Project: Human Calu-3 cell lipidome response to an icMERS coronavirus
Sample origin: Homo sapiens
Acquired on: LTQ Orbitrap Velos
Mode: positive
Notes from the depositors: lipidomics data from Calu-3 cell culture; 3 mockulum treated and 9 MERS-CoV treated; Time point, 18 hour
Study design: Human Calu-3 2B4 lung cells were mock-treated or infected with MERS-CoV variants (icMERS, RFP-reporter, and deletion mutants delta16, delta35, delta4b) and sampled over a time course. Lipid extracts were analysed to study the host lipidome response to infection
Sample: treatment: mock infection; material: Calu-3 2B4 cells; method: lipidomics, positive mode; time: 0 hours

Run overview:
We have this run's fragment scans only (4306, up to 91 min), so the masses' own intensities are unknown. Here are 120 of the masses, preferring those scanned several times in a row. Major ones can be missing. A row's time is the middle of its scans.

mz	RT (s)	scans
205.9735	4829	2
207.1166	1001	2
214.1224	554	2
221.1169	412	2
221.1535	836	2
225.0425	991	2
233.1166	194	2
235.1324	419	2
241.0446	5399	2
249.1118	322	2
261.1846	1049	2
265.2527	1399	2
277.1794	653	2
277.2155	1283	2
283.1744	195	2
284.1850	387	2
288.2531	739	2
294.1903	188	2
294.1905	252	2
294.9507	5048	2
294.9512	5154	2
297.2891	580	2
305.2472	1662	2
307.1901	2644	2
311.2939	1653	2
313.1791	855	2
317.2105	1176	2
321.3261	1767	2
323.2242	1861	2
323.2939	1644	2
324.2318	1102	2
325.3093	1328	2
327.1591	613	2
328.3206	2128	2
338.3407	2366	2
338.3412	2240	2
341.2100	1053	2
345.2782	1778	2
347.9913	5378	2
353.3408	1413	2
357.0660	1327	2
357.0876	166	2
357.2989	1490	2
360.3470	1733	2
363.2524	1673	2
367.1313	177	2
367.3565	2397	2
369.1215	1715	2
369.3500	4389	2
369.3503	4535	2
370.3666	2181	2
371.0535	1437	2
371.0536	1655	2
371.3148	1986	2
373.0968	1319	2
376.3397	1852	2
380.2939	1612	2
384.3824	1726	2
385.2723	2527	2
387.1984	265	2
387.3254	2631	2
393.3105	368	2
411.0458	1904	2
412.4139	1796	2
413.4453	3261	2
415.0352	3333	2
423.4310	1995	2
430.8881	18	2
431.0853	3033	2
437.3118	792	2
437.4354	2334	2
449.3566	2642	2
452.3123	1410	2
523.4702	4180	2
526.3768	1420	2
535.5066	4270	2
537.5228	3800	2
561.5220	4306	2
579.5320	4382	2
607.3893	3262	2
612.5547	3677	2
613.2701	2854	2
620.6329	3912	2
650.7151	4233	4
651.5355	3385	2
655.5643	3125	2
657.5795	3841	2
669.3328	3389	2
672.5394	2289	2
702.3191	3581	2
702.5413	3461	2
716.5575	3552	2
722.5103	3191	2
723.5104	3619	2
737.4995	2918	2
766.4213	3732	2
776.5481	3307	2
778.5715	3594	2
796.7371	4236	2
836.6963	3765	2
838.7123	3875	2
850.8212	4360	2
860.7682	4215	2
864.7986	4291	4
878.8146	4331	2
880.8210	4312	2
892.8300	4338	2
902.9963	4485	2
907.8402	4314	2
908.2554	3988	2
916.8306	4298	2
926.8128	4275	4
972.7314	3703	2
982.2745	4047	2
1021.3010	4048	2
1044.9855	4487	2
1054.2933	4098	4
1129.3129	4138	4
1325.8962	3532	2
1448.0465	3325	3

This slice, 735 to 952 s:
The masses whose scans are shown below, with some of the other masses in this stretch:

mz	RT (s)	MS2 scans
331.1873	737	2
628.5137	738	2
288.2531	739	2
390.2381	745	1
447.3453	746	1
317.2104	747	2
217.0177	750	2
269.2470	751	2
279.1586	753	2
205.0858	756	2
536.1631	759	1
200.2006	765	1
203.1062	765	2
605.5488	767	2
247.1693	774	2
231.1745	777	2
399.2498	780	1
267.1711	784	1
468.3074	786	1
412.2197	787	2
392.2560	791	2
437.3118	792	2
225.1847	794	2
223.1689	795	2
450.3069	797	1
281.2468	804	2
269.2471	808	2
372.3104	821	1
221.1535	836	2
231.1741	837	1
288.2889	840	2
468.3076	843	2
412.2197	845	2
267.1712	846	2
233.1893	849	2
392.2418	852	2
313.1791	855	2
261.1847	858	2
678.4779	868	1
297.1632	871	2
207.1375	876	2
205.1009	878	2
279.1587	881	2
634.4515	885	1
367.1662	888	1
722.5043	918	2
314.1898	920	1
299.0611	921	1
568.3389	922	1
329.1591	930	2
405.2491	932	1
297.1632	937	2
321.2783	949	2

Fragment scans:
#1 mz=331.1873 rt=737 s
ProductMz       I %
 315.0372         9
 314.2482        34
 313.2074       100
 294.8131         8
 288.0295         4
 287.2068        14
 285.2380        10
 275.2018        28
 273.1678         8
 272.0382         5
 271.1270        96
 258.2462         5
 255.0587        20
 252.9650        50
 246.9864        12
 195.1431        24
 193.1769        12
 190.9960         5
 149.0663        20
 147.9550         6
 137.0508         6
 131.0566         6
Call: Tentative composition C18H28NaO4+. This scan alone may not settle the call. Some main peaks are unassigned, so the spectrum may be mixed.

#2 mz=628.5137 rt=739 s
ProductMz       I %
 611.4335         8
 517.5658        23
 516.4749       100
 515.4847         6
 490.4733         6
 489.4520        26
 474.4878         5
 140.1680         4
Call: Tentative formulas, best first: C36H70NO7+, score 0.45.

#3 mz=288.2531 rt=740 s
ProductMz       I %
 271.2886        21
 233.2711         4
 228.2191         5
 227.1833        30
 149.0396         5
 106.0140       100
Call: Tentative composition C16H34NO3+. Some main peaks are unassigned, so the spectrum may be mixed.

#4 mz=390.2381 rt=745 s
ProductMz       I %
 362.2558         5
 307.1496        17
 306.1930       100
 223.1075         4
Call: Tentative formulas, best first: C21H32N3O4+, score 0.13.

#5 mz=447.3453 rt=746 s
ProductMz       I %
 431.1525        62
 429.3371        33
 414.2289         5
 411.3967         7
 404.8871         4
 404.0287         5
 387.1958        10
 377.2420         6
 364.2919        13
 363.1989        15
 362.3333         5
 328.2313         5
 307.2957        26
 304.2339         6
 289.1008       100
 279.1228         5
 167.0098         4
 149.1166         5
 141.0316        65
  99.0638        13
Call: Tentative composition C28H47O4+. This scan alone may not settle the call. Some main peaks are unassigned, so the spectrum may be mixed.

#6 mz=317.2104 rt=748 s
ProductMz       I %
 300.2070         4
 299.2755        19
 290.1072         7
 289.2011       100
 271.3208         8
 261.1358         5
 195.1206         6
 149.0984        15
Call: The ion is C20H29O3+. This scan alone may not settle the call. Some main peaks are unassigned, so the spectrum may be mixed.

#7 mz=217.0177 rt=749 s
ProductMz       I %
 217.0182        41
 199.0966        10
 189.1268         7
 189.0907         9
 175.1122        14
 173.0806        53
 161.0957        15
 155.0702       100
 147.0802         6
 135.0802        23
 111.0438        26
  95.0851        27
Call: Fragments with one fitting formula: 111.0438 C6H7O2+.

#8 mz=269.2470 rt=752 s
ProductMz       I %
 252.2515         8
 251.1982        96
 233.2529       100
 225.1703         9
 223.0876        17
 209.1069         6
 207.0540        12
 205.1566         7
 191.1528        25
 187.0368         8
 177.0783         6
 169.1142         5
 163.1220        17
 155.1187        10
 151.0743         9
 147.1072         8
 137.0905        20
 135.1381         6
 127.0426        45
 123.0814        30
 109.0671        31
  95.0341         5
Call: Tentative composition C17H33O2+. Some main peaks are unassigned, so the spectrum may be mixed.

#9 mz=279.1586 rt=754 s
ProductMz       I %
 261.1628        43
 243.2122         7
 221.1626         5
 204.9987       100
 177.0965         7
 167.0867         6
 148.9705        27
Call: The ion is C16H23O4+. This scan alone may not settle the call. Some main peaks are unassigned, so the spectrum may be mixed.

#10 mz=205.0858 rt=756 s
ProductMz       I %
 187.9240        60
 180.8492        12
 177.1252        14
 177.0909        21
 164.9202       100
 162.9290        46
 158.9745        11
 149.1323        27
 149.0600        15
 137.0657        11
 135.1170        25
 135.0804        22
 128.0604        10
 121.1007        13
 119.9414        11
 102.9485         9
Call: Tentative composition C12H13O3+. This spectrum alone may not be enough to confirm it.

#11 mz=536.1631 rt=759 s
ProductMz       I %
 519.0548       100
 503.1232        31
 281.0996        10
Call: Likely siloxane background ion. This scan alone may not settle the call. (p = 0.93)

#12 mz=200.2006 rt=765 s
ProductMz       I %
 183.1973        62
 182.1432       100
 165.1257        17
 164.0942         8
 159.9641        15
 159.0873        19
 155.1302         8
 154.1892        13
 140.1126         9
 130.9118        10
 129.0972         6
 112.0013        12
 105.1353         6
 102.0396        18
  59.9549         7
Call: Tentative composition C12H26NO+. Some main peaks are unassigned, so the spectrum may be mixed.

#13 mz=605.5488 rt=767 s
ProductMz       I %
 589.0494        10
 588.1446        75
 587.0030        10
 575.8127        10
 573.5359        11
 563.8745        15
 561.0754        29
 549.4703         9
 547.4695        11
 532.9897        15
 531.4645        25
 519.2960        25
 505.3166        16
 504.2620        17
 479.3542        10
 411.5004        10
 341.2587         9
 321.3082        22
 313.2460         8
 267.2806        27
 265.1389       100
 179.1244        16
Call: The ion is C39H73O4+. This scan alone may not settle the call.

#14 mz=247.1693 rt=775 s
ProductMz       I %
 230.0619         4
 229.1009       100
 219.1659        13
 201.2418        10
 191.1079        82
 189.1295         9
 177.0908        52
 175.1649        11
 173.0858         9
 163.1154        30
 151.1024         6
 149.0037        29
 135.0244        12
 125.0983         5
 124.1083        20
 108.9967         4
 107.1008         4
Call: The ion is C16H23O2+. This scan alone may not settle the call.

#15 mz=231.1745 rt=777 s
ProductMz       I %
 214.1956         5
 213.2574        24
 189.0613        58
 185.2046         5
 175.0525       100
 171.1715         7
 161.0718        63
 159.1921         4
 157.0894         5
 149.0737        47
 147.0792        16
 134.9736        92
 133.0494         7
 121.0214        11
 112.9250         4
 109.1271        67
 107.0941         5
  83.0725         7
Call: The ion is C16H23O+. This scan alone may not settle the call. Some main peaks are unassigned, so the spectrum may be mixed.

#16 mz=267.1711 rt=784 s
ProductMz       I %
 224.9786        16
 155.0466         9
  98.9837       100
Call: [M+H]+ of C12H27O4P, probably Tributyl phosphate, CCCCOP(=O)(OCCCC)OCCCC. (p = 0.89). Class: Organic phosphoric acids and derivatives.
Peak assignments: 155.0466: C4H12O4P+ (loss of C8H16); 98.9837: H4O4P+ (loss of C12H24)
Chance of each structure for C12H27O4P [M+H]+: Tributyl phosphate, CCCCOP(=O)(OCCCC)OCCCC: 0.89; other: 0.11

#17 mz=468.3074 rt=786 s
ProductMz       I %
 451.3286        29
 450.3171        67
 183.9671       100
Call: Tentative composition C22H47NO7P+. Some main peaks are unassigned, so the spectrum may be mixed.

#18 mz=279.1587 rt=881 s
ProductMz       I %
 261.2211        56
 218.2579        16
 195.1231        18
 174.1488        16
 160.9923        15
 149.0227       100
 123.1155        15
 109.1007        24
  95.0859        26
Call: Ion C16H23O4+, likely [M+H]+ of C16H22O4; structure open. (p = 0.94). Class: Benzene and substituted derivatives.
Peak assignments: 149.0227: C8H5O3+ (loss of C8H18O); 109.1007: C8H13+ (loss of C8H10O4); 95.0859: C7H11+ (loss of C9H12O4)

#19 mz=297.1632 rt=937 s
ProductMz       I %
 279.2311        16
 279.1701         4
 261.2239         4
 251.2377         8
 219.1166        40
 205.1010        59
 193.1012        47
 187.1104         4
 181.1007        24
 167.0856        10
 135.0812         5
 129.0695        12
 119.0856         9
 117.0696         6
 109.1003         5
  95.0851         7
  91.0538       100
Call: The ion is C23H21+. (p = 0.94).
Peak assignments: 219.1166: C17H15+ (loss of C6H6); 205.1010: C16H13+ (loss of C7H8); 193.1012: C15H13+ (loss of C8H8); 181.1007: C14H13+ (loss of C9H8); 167.0856: C13H11+ (loss of C10H10); 129.0695: C10H9+ (loss of C13H12); 119.0856: C9H11+ (loss of C14H10); 117.0696: C9H9+ (loss of C14H12); 109.1003: C8H13+ (loss of C15H8); 95.0851: C7H11+; 91.0538: C7H7+

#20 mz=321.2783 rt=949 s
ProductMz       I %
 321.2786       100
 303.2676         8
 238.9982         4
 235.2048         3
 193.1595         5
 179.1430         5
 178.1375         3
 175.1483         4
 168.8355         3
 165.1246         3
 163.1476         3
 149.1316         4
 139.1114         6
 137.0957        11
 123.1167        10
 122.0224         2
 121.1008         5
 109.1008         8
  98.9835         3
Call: The ion is C21H37O2+. (p = 0.98).
Peak assignments: 321.2786: precursor; 303.2676: C21H35O+ (loss of H2O); 235.2048: C16H27O+ (loss of C5H10O); 179.1430: C12H19O+ (loss of C9H18O); 175.1483: C13H19+ (loss of C8H18O2); 163.1476: C12H19+ (loss of C9H18O2); 149.1316: C11H17+ (loss of C10H20O2); 139.1114: C9H15O+ (loss of C12H22O); 137.0957: C9H13O+ (loss of C12H24O); 123.1167: C9H15+ (loss of C12H22O2); 121.1008: C9H13+; 109.1008: C8H13+

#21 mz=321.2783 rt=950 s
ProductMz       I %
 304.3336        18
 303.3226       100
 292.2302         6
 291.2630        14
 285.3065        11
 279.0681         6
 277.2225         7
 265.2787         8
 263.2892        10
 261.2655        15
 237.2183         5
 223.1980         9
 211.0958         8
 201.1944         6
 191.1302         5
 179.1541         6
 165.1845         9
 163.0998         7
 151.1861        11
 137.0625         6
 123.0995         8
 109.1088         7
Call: Tentative composition C21H37O2+.

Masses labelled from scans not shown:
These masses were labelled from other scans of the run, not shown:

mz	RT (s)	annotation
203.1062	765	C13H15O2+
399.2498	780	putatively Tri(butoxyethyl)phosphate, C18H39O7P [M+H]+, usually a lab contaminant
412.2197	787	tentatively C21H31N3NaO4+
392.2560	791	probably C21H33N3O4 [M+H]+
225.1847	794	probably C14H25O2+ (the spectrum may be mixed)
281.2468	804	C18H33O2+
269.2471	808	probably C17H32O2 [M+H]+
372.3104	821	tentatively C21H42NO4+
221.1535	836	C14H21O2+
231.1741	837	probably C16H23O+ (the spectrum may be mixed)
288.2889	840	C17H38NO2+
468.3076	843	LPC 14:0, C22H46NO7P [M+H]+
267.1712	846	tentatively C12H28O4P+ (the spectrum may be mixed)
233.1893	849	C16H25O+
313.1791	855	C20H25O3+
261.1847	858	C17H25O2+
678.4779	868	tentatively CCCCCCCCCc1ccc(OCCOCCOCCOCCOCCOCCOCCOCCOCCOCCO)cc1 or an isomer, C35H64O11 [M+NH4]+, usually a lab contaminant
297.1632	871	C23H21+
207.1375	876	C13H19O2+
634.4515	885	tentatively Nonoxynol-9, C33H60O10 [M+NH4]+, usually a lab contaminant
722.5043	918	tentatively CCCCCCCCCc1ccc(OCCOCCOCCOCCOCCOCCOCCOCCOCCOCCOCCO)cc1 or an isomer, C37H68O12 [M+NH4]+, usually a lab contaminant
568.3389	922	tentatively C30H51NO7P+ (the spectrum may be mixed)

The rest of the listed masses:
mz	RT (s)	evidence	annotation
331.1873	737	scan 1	tentatively C18H28NaO4+ (the spectrum may be mixed)
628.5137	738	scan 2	unassigned
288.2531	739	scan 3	tentatively C16H34NO3+ (the spectrum may be mixed)
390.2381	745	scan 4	unassigned
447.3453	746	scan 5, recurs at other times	tentatively C28H47O4+ (the spectrum may be mixed) (perhaps background, or a peak's tail)
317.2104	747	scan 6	probably C20H29O3+ (the spectrum may be mixed)
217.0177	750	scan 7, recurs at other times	unassigned (perhaps background, or a peak's tail)
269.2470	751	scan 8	tentatively C17H33O2+ (the spectrum may be mixed)
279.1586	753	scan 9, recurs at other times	probably C16H23O4+ (the spectrum may be mixed) (perhaps background, or a peak's tail)
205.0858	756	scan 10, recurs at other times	tentatively C12H13O3+ (perhaps background, or a peak's tail)
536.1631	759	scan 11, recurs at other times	probably a siloxane background ion (perhaps background, or a peak's tail)
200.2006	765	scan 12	tentatively C12H26NO+ (the spectrum may be mixed)
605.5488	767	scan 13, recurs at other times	probably C39H73O4+ (perhaps background, or a peak's tail)
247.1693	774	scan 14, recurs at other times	probably C16H23O2+ (perhaps background, or a peak's tail)
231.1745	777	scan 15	probably C16H23O+ (the spectrum may be mixed)
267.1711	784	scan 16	likely Tributyl phosphate, C12H27O4P [M+H]+, usually a lab contaminant
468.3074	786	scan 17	tentatively C22H47NO7P+ (the spectrum may be mixed)
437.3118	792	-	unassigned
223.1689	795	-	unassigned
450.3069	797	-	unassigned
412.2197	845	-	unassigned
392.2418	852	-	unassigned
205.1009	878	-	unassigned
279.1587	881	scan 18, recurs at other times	probably C16H22O4 [M+H]+ (perhaps background, or a peak's tail)
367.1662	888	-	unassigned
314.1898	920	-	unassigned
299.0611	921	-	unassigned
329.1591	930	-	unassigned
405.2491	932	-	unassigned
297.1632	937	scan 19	C23H21+
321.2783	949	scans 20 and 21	C21H37O2+